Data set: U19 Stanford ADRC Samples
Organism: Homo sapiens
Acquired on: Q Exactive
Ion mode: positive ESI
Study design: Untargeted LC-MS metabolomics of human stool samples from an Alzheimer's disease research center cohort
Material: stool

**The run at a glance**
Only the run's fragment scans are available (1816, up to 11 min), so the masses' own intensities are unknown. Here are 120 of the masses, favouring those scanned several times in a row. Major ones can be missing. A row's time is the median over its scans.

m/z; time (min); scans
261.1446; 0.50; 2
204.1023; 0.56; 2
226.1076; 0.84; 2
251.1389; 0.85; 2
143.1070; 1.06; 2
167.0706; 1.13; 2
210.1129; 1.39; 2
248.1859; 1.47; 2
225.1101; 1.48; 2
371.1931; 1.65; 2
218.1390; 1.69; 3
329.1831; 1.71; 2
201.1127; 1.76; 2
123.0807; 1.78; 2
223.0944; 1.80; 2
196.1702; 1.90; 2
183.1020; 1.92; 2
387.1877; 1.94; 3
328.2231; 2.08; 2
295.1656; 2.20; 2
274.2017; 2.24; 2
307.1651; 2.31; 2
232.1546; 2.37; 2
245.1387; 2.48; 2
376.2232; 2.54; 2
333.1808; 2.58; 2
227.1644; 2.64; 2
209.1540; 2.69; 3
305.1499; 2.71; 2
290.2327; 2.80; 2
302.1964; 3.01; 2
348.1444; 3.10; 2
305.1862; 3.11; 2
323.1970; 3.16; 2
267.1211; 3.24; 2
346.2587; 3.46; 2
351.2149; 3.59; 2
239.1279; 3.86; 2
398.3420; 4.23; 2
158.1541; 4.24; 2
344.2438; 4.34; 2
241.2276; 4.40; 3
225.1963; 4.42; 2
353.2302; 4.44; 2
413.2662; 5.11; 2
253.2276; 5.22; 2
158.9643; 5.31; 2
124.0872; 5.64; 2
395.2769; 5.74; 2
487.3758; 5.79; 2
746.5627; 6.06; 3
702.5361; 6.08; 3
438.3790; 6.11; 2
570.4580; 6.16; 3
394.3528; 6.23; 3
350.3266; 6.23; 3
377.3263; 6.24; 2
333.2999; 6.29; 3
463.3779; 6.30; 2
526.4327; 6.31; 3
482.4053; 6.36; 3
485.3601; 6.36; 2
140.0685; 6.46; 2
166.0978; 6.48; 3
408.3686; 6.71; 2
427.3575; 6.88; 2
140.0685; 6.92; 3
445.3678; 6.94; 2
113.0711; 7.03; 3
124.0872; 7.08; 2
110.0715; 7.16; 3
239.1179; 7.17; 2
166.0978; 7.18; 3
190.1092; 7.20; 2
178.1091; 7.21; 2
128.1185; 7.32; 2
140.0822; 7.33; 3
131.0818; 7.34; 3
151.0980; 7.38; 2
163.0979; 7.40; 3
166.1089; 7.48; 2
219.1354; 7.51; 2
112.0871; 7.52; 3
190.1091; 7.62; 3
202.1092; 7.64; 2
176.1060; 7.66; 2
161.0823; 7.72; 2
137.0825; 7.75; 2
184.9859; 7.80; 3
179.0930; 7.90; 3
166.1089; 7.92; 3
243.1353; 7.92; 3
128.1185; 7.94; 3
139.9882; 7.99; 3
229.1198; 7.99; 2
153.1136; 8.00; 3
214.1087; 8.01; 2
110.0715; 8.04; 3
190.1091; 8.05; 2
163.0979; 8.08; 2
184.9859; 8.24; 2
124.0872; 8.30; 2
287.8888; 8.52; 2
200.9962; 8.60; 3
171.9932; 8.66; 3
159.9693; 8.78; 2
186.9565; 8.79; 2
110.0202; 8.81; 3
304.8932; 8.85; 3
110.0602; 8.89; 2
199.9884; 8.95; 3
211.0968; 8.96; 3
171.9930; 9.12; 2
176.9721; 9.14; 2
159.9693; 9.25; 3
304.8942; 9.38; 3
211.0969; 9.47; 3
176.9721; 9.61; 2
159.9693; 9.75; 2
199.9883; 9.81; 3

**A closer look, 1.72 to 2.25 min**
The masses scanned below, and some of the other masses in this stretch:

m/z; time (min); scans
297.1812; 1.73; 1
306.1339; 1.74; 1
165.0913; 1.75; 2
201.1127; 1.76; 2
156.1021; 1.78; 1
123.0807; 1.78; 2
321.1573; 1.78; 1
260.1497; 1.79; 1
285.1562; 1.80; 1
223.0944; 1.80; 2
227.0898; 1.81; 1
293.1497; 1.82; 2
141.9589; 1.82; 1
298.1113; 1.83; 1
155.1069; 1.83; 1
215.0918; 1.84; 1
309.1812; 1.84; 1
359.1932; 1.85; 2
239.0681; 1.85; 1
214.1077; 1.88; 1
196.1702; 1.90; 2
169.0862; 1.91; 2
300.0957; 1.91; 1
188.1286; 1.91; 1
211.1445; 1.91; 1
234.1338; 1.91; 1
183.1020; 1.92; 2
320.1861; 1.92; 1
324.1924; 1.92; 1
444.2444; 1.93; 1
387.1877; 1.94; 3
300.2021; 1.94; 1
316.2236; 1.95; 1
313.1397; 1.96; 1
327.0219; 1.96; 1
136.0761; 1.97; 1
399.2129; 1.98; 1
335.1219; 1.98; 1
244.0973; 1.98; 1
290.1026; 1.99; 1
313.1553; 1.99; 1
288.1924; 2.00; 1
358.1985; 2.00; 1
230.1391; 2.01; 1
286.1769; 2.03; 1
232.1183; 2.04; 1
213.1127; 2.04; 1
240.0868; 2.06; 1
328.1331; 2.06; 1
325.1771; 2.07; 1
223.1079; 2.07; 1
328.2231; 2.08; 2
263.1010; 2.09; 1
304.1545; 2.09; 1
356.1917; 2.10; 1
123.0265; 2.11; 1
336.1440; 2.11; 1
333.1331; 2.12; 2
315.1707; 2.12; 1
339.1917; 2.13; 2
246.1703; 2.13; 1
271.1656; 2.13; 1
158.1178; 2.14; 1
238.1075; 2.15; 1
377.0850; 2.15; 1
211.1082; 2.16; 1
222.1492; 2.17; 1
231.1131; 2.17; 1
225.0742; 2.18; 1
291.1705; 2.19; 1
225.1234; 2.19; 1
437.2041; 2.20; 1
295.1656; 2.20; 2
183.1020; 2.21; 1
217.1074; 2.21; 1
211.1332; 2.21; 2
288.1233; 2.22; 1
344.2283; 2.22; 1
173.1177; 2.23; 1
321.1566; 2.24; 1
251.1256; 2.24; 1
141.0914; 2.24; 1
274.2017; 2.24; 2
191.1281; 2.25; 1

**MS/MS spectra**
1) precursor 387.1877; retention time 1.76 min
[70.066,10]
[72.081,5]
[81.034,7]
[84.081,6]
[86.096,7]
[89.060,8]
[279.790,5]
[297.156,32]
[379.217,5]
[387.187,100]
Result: Tentative composition C16H27N4O7+. A better scan would help confirm this.
Assigned peaks: 70.066 C4H8N+ | 72.081 C4H10N+ | 81.034 C5H5O+ | 84.081 C5H10N+ | 86.096 C5H12N+ | 89.060 C4H9O2+ | 297.156 C13H21N4O4+ | 387.187 C16H27N4O7+ (precursor)

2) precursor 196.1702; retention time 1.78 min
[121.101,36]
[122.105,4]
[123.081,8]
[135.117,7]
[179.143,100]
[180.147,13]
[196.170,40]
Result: Tentative composition C12H22NO+.
Assigned peaks: 121.101 C9H13+ | 123.081 C8H11O+ | 135.117 C10H15+ | 179.143 C12H19O+ | 196.170 C12H22NO+ (precursor)

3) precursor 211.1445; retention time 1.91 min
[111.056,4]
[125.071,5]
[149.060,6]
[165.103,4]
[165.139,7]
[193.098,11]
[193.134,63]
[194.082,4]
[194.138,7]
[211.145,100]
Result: Ion formula C11H19N2O2+; adduct and structure open.
Assigned peaks: 111.056 C5H7N2O+ | 125.071 C6H9N2O+ | 165.103 C9H13N2O+ | 165.139 C10H17N2+ | 193.134 C11H17N2O+ | 211.145 C11H19N2O2+ (precursor)

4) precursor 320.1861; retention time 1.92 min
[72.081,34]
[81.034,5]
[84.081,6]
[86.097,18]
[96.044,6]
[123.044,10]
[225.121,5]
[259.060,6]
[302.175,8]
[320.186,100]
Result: Tentative composition C18H26NO4+. A better scan would help confirm this.
Assigned peaks: 72.081 C4H10N+ | 81.034 C5H5O+ | 84.081 C5H10N+ | 86.097 C5H12N+ | 96.044 C5H6NO+ | 123.044 C7H7O2+ | 302.175 C18H24NO3+ | 320.186 C18H26NO4+ (precursor)

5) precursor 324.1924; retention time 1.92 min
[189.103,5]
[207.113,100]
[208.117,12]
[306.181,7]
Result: Tentative composition C16H26N3O4+.
Assigned peaks: 189.103 C11H13N2O+ | 207.113 C11H15N2O2+ | 306.181 C16H24N3O3+

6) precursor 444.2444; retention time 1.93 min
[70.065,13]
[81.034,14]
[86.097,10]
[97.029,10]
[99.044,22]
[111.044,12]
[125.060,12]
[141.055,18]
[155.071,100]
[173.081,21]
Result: C18H38NO11+; most likely C18H34O11 as [M+NH4]+. No structure assigned. Likely class: Organooxygen compounds.
Assigned peaks: 81.034 C5H5O+ | 97.029 C5H5O2+ | 99.044 C5H7O2+ | 111.044 C6H7O2+ | 125.060 C7H9O2+ | 141.055 C7H9O3+ | 155.071 C8H11O3+ | 173.081 C8H13O4+
Possible structures for C18H34O11 [M+NH4]+ (probability): COCC1OC(OC2C(COC)OC(O)C(OC)C2OC)C(OC)C(OC)C1O, p=0.27 | COCC1OC(OC2C(CO)OC(O)C(OC)C2OC)C(OC)C(OC)C1OC, p=0.06 | other, p=0.67

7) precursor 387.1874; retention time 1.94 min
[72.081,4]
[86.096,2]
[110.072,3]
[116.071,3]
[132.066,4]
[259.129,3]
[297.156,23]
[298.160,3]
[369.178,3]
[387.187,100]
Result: Tentative composition C16H27N4O7+.
Assigned peaks: 72.081 C4H10N+ | 86.096 C5H12N+ | 110.072 C5H8N3+ | 116.071 C5H10NO2+ | 132.066 C5H10NO3+ | 259.129 C11H19N2O5+ | 297.156 C13H21N4O4+ | 369.178 C16H25N4O6+ | 387.187 C16H27N4O7+ (precursor)

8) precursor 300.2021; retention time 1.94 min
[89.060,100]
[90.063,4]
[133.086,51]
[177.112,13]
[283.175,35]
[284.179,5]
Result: C12H26O7, seen as [M+NH4]+; assigned to Hexaethylene glycol, OCCOCCOCCOCCOCCOCCO. Likely class: Organooxygen compounds.
Assigned peaks: 89.060 C4H9O2+ | 133.086 C6H13O3+ | 283.175 C12H27O7+
Possible structures for C12H26O7 [M+NH4]+ (probability): Hexaethylene glycol, OCCOCCOCCOCCOCCOCCO, p=0.94 | other, p=0.06

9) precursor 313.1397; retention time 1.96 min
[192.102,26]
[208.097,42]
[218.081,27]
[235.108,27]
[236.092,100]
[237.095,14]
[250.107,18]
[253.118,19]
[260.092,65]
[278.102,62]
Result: C14H21N2O6+; most likely C14H20N2O6 as [M+H]+. No structure assigned.
Assigned peaks: 192.102 C11H14NO2+ | 208.097 C11H14NO3+ | 218.081 C12H12NO3+ | 235.108 C12H15N2O3+ | 236.092 C12H14NO4+ | 250.107 C13H16NO4+ | 253.118 C12H17N2O4+ | 260.092 C14H14NO4+ | 278.102 C14H16NO5+

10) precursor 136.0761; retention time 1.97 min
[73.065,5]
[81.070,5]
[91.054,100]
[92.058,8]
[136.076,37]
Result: Ion formula C8H10NO+; adduct and structure open.
Assigned peaks: 81.070 C6H9+ | 91.054 C7H7+ | 136.076 C8H10NO+ (precursor)

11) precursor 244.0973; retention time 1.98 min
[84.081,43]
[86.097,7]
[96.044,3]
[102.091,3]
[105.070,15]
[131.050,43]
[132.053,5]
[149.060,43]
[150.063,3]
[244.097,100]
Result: Tentative composition C14H14NO3+.
Assigned peaks: 96.044 C5H6NO+ | 105.070 C8H9+ | 131.050 C9H7O+ | 149.060 C9H9O2+ | 244.097 C14H14NO3+ (precursor)

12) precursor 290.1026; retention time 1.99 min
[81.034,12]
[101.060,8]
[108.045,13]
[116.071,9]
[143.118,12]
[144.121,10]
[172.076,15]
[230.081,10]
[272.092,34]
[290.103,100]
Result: Ion formula C15H16NO5+; adduct and structure open.
Assigned peaks: 81.034 C5H5O+ | 101.060 C5H9O2+ | 108.045 C6H6NO+ | 116.071 C5H10NO2+ | 172.076 C11H10NO+ | 230.081 C13H12NO3+ | 272.092 C15H14NO4+ | 290.103 C15H16NO5+ (precursor)

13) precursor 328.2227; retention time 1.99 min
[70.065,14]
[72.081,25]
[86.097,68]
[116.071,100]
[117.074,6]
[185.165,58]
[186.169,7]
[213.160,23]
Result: C16H30N3O4+; most likely C16H29N3O4 as [M+H]+. No structure assigned. Likely class: Carboxylic acids and derivatives.
Assigned peaks: 70.065 C4H8N+ | 72.081 C4H10N+ | 86.097 C5H12N+ | 116.071 C5H10NO2+ | 185.165 C10H21N2O+ | 213.160 C11H21N2O2+
Possible structures for C16H29N3O4 [M+H]+ (probability): Ile-Val-Pro, CCC(C)C(N)C(=O)NC(C(=O)N1CCCC1C(=O)O)C(C)C, p=0.10 | Val-Ile-Pro, CCC(C)C(NC(=O)C(N)C(C)C)C(=O)N1CCCC1C(=O)O, p=0.08 | Leu-Val-Pro, CC(C)CC(N)C(=O)NC(C(=O)N1CCCC1C(=O)O)C(C)C, p=0.06 | Val-Leu-Pro, CC(C)CC(NC(=O)C(N)C(C)C)C(=O)N1CCCC1C(=O)O, p=0.04 | other, p=0.72

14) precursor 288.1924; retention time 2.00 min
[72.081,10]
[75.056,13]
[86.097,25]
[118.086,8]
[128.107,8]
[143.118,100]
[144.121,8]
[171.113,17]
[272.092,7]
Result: C13H26N3O4+; most likely C13H25N3O4 as [M+H]+. No structure assigned.
Assigned peaks: 72.081 C4H10N+ | 75.056 C2H7N2O+ | 86.097 C5H12N+ | 118.086 C5H12NO2+ | 128.107 C7H14NO+ | 143.118 C7H15N2O+ | 171.113 C8H15N2O2+
Possible structures for C13H25N3O4 [M+H]+ (probability): Gly-Ile-Val, CCC(C)C(NC(=O)CN)C(=O)NC(C(=O)O)C(C)C, p=0.23 | Gly-Leu-Val, CC(C)CC(NC(=O)CN)C(=O)NC(C(=O)O)C(C)C, p=0.07 | other, p=0.70

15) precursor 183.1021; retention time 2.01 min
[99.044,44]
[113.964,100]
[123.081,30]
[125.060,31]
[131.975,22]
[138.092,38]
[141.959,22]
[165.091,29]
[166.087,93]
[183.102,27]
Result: Ion formula C10H15O3+; adduct and structure open. A better scan would help confirm this. Much of the strong signal is not assigned to this ion.

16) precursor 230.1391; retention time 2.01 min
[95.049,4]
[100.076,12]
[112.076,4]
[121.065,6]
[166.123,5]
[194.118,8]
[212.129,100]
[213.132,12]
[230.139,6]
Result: C11H20NO4+; most likely C11H19NO4 as [M+H]+. No structure assigned.
Assigned peaks: 95.049 C6H7O+ | 100.076 C5H10NO+ | 112.076 C6H10NO+ | 121.065 C8H9O+ | 166.123 C10H16NO+ | 194.118 C11H16NO2+ | 212.129 C11H18NO3+ | 230.139 C11H20NO4+ (precursor)

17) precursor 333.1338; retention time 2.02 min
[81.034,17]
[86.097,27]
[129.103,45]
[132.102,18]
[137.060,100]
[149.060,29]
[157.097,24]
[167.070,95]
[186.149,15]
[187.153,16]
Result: The ion at 167.070 would be the monomer if this is a proton-bound dimer. Small ions: 157.097 C7H13N2O2+, 132.102 C6H14NO2+, 129.103 C6H13N2O+, 86.097 C5H12N+, 81.034 C5H5O+. Possible markers: 86.097 (leucine or isoleucine immonium). No confident formula. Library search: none.

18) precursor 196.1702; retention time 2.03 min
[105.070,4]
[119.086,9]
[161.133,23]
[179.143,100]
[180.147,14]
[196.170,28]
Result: Tentative composition C12H22NO+.
Assigned peaks: 105.070 C8H9+ | 119.086 C9H11+ | 161.133 C12H17+ | 179.143 C12H19O+ | 196.170 C12H22NO+ (precursor)

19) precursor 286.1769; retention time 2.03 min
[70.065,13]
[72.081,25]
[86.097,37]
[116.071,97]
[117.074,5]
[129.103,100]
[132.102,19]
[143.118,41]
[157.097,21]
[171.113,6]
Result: Tentatively Gly-Ile-Pro, CCC(C)C(NC(=O)CN)C(=O)N1CCCC1C(=O)O or a related isomer (C13H23N3O4, [M+H]+). Likely class: Carboxylic acids and derivatives.
Assigned peaks: 70.065 C4H8N+ | 72.081 C4H10N+ | 86.097 C5H12N+ | 116.071 C5H10NO2+ | 129.103 C6H13N2O+ | 132.102 C6H14NO2+ | 143.118 C7H15N2O+ | 157.097 C7H13N2O2+ | 171.113 C8H15N2O2+

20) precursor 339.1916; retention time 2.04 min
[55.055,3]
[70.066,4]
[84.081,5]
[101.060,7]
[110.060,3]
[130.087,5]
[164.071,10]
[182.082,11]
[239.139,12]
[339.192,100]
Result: Tentative composition C17H27N2O5+. A better scan would help confirm this.
Assigned peaks: 55.055 C4H7+ | 70.066 C4H8N+ | 84.081 C5H10N+ | 101.060 C5H9O2+ | 110.060 C6H8NO+ | 130.087 C6H12NO2+ | 164.071 C9H10NO2+ | 182.082 C9H12NO3+ | 239.139 C12H19N2O3+ | 339.192 C17H27N2O5+ (precursor)

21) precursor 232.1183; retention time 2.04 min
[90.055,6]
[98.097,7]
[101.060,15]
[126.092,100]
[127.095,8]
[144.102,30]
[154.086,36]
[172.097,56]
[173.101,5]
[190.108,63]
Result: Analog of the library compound (CC(=O)OC(C)C(NC(C)C(=O)O)C(=O)O); mass difference -1.9793, +CH2 -O. Likely C10H17NO5, observed as [M+H]+. The formula is firmer than the structure.
Assigned peaks: 98.097 C6H12N+ | 126.092 C7H12NO+ | 144.102 C7H14NO2+ | 154.086 C8H12NO2+ | 172.097 C8H14NO3+ | 190.108 C8H16NO4+

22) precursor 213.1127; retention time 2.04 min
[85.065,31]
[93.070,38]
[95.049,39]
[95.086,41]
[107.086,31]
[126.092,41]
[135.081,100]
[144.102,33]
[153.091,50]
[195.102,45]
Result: Precursor loses H2O to 195.102, C2H4O2 to 153.091. Small ions: 144.102 C7H14NO2+, 135.081 C9H11O+, 107.086 C8H11+, 95.086 C7H11+, 95.049 C6H7O+, 93.070 C7H9+, 85.065 C5H9O+. No confident formula. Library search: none.

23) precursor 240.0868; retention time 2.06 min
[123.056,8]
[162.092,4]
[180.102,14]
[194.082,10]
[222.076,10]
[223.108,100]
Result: C11H14NO5+; most likely C11H13NO5 as [M+H]+. No structure assigned. Much of the strong signal is not assigned to this ion.

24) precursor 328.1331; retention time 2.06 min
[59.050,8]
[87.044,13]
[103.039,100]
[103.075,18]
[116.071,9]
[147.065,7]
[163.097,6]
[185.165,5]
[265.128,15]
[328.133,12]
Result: Small ions: 116.071 C5H10NO2+, 103.075 C5H11O2+, 103.039 C4H7O3+, 87.044 C4H7O2+, 59.050 C3H7O+. Tentative formulas, best first: C14H22N3O4S+, score 0.15. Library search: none.

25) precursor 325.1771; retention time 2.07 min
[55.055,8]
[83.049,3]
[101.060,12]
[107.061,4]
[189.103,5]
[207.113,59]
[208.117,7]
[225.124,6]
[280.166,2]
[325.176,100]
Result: Tentative composition C16H25N2O5+. A better scan would help confirm this.
Assigned peaks: 55.055 C4H7+ | 83.049 C5H7O+ | 101.060 C5H9O2+ | 107.061 C6H7N2+ | 189.103 C11H13N2O+ | 207.113 C11H15N2O2+ | 225.124 C11H17N2O3+ | 325.176 C16H25N2O5+ (precursor)

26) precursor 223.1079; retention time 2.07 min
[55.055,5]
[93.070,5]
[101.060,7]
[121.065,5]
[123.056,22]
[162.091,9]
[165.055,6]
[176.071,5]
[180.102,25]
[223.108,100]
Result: Ion formula C11H15N2O3+; adduct and structure open.
Assigned peaks: 55.055 C4H7+ | 93.070 C7H9+ | 101.060 C5H9O2+ | 121.065 C8H9O+ | 123.056 C6H7N2O+ | 162.091 C10H12NO+ | 165.055 C9H9O3+ | 176.071 C10H10NO2+ | 180.102 C10H14NO2+ | 223.108 C11H15N2O3+ (precursor)

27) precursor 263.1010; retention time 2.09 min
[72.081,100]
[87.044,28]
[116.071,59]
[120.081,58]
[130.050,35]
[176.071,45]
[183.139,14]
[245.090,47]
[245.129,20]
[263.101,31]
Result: Ion formula C11H16N2NaO4+; adduct and structure open. This ion alone may not settle the call.
Assigned peaks: 72.081 C4H10N+ | 87.044 C4H7O2+ | 116.071 C5H10NO2+ | 120.081 C8H10N+ | 130.050 C5H8NO3+ | 176.071 C10H10NO2+ | 245.090 C11H14N2NaO3+ | 263.101 C11H16N2NaO4+ (precursor)

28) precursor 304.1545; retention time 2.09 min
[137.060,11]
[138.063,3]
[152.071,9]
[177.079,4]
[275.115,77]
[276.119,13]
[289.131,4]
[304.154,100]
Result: C17H22NO4+; most likely C17H21NO4 as [M+H]+. No structure assigned. A better scan would help confirm this.
Assigned peaks: 137.060 C8H9O2+ | 152.071 C8H10NO2+ | 275.115 C15H17NO4+• | 304.154 C17H22NO4+ (precursor)

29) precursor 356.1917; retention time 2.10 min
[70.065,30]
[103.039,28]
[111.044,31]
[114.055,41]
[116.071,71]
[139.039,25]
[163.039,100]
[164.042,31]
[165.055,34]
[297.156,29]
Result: Tentative composition C14H30NO9+. The call may need more than this one scan.
Assigned peaks: 103.039 C4H7O3+ | 111.044 C6H7O2+ | 139.039 C7H7O3+ | 163.039 C9H7O3+ | 165.055 C9H9O3+ | 297.156 C12H25O8+

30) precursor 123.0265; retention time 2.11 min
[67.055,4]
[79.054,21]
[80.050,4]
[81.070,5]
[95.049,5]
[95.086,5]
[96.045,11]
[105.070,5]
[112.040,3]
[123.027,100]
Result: No confident formula. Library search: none.

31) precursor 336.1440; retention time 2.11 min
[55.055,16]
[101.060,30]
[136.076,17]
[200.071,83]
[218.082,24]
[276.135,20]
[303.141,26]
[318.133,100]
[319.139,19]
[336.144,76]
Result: C17H22NO6+ fits the precursor's mass; [M+H]+ of C17H21NO6. Structure not assigned.
Assigned peaks: 55.055 C4H7+ | 101.060 C5H9O2+ | 136.076 C8H10NO+ | 200.071 C12H10NO2+ | 218.082 C12H12NO3+ | 318.133 C17H20NO5+ | 336.144 C17H22NO6+ (precursor)

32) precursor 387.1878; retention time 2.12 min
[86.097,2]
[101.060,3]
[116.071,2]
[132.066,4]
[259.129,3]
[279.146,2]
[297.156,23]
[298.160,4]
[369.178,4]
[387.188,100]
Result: Tentative composition C16H27N4O7+.
Assigned peaks: 86.097 C5H12N+ | 101.060 C5H9O2+ | 116.071 C5H10NO2+ | 132.066 C5H10NO3+ | 259.129 C11H19N2O5+ | 279.146 C13H19N4O3+ | 297.156 C13H21N4O4+ | 369.178 C16H25N4O6+ | 387.188 C16H27N4O7+ (precursor)

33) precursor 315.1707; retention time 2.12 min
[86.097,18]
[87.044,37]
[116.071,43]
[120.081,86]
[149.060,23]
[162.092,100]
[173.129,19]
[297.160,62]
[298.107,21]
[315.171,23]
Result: C18H23N2O3+; most likely C18H22N2O3 as [M+H]+. No structure assigned.
Assigned peaks: 86.097 C5H12N+ | 87.044 C4H7O2+ | 116.071 C5H10NO2+ | 120.081 C8H10N+ | 149.060 C9H9O2+ | 162.092 C10H12NO+ | 173.129 C8H17N2O2+ | 297.160 C18H21N2O2+ | 315.171 C18H23N2O3+ (precursor)

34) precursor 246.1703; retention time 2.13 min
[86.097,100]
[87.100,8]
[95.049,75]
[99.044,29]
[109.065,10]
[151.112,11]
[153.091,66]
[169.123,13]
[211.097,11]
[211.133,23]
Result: Ion formula C12H24NO4+; adduct and structure open.
Assigned peaks: 95.049 C6H7O+ | 99.044 C5H7O2+ | 109.065 C7H9O+ | 151.112 C10H15O+ | 153.091 C9H13O2+ | 169.123 C10H17O2+ | 211.133 C12H19O3+

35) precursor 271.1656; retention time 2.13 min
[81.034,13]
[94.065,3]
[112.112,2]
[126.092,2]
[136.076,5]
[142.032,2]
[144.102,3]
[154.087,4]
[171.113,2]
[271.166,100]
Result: Tentative composition C13H23N2O4+.
Assigned peaks: 81.034 C5H5O+ | 94.065 C6H8N+ | 112.112 C7H14N+ | 126.092 C7H12NO+ | 136.076 C8H10NO+ | 144.102 C7H14NO2+ | 154.087 C8H12NO2+ | 171.113 C8H15N2O2+ | 271.166 C13H23N2O4+ (precursor)

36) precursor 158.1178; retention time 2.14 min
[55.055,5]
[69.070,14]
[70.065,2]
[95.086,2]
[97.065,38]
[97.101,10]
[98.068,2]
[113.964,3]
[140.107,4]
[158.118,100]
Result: Ion formula C8H16NO2+; adduct and structure open.
Assigned peaks: 55.055 C4H7+ | 69.070 C5H9+ | 70.065 C4H8N+ | 95.086 C7H11+ | 97.065 C6H9O+ | 97.101 C7H13+ | 140.107 C8H14NO+ | 158.118 C8H16NO2+ (precursor)

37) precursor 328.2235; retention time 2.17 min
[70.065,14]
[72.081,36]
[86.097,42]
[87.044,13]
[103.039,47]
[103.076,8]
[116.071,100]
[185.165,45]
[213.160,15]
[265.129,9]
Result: Tentatively Ile-Val-Pro, CCC(C)C(N)C(=O)NC(C(=O)N1CCCC1C(=O)O)C(C)C or a related isomer (C16H29N3O4, [M+H]+).
Assigned peaks: 70.065 C4H8N+ | 72.081 C4H10N+ | 86.097 C5H12N+ | 87.044 C4H7O2+ | 103.039 C4H7O3+ | 103.076 C5H11O2+ | 116.071 C5H10NO2+ | 185.165 C10H21N2O+ | 213.160 C11H21N2O2+

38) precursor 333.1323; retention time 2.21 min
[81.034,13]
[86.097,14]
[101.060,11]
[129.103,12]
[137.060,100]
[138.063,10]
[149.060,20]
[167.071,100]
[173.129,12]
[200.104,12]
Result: The ion at 167.071 would be the monomer if this is a proton-bound dimer. Small ions: 173.129 C8H17N2O2+, 129.103 C6H13N2O+, 101.060 C5H9O2+, 86.097 C5H12N+, 81.034 C5H5O+. No confident formula. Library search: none.

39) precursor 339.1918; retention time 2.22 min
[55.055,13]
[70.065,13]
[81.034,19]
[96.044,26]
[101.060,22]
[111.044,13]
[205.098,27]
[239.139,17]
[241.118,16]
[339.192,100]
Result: Tentative composition C17H27N2O5+.
Assigned peaks: 55.055 C4H7+ | 70.065 C4H8N+ | 81.034 C5H5O+ | 96.044 C5H6NO+ | 101.060 C5H9O2+ | 111.044 C6H7O2+ | 205.098 C11H13N2O2+ | 239.139 C12H19N2O3+ | 241.118 C11H17N2O4+ | 339.192 C17H27N2O5+ (precursor)

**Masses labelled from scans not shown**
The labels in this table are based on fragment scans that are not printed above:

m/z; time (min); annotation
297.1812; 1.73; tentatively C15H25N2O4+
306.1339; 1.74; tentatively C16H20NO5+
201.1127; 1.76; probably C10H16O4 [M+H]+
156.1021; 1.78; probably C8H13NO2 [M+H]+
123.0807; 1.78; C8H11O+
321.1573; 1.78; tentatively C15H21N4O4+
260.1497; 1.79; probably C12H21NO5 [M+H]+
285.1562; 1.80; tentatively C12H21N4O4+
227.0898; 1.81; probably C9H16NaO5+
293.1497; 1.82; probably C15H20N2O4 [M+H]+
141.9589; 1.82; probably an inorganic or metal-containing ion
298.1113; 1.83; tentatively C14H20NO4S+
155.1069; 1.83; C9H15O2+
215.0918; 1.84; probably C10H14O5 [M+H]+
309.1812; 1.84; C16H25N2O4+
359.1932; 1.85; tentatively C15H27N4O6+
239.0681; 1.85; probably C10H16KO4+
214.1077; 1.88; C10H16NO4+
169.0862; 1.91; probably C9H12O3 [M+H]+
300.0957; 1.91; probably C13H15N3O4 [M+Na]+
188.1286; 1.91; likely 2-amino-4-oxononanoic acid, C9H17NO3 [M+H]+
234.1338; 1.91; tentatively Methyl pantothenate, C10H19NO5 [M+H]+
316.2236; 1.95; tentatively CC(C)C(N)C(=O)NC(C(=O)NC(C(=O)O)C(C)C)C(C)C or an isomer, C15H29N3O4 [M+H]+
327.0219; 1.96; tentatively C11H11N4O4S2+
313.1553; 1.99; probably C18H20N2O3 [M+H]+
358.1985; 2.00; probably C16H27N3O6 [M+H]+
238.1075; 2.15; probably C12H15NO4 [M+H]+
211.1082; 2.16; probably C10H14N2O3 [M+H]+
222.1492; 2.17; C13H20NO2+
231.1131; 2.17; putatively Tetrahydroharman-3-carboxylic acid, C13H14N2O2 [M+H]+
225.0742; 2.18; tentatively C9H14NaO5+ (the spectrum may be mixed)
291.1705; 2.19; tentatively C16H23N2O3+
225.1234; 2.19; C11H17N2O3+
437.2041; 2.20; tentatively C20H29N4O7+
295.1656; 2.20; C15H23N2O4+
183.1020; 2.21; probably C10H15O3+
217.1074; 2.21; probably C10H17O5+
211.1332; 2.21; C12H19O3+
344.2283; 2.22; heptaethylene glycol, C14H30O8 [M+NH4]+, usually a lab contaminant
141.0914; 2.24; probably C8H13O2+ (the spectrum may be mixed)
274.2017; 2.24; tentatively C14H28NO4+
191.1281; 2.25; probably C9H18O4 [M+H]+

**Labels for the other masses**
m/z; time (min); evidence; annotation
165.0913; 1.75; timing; probably [M+H-2H2O]+ of the molecule that gives 201.1127 (C10H16O4)
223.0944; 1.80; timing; probably [M+Na]+ of the molecule that gives 201.1127 (C10H16O4)
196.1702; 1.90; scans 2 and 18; tentatively C12H22NO+
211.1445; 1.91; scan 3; C11H19N2O2+
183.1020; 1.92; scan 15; probably C10H15O3+ (the spectrum may be mixed)
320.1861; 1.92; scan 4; tentatively C18H26NO4+
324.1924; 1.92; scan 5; tentatively C16H26N3O4+
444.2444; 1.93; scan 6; probably C18H34O11 [M+NH4]+
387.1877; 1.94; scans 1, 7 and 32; tentatively C16H27N4O7+
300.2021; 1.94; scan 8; Hexaethylene glycol, C12H26O7 [M+NH4]+, usually a lab contaminant
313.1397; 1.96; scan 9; probably C14H20N2O6 [M+H]+
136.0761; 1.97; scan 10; C8H10NO+
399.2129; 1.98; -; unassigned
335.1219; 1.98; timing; probably [M+Na]+ of the molecule that gives 313.1397 (C14H20N2O6)
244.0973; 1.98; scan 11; tentatively C14H14NO3+
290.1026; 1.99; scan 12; C15H16NO5+
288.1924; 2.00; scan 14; probably C13H25N3O4 [M+H]+
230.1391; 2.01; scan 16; probably C11H19NO4 [M+H]+
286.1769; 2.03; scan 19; tentatively Gly-Ile-Pro or an isomer, C13H23N3O4 [M+H]+
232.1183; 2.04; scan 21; probably C10H17NO5 [M+H]+
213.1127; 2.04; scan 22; unassigned
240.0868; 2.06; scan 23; probably C11H13NO5 [M+H]+ (the spectrum may be mixed)
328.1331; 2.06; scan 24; unassigned
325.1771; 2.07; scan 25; tentatively C16H25N2O5+
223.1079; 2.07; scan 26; C11H15N2O3+
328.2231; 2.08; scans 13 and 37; tentatively Ile-Val-Pro or an isomer, C16H29N3O4 [M+H]+
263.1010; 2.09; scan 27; probably C11H16N2NaO4+
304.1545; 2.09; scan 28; probably C17H21NO4 [M+H]+
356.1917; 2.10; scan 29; tentatively C14H30NO9+
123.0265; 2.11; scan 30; unassigned
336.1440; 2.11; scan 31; probably C17H21NO6 [M+H]+
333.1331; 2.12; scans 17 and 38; unassigned
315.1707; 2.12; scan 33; probably C18H22N2O3 [M+H]+
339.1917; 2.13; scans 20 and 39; tentatively C17H27N2O5+
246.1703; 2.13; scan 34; C12H24NO4+
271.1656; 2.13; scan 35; tentatively C13H23N2O4+
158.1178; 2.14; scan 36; C8H16NO2+
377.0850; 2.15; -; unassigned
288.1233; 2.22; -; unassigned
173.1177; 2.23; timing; probably [M+H-H2O]+ of the molecule that gives 191.1281 (C9H18O4)
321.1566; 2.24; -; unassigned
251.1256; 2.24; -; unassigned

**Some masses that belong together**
- At 1.76 min, 3 masses probably come from one molecule, C10H16O4: 201.1127 [M+H]+, 223.0944 [M+Na]+ and 165.0913 [M+H-2H2O]+.
- At 1.96 min, 2 masses probably come from one molecule, C14H20N2O6: 313.1397 [M+H]+ and 335.1219 [M+Na]+.
- At 2.25 min, 2 masses probably come from one molecule, C9H18O4: 191.1281 [M+H]+ and 173.1177 [M+H-H2O]+.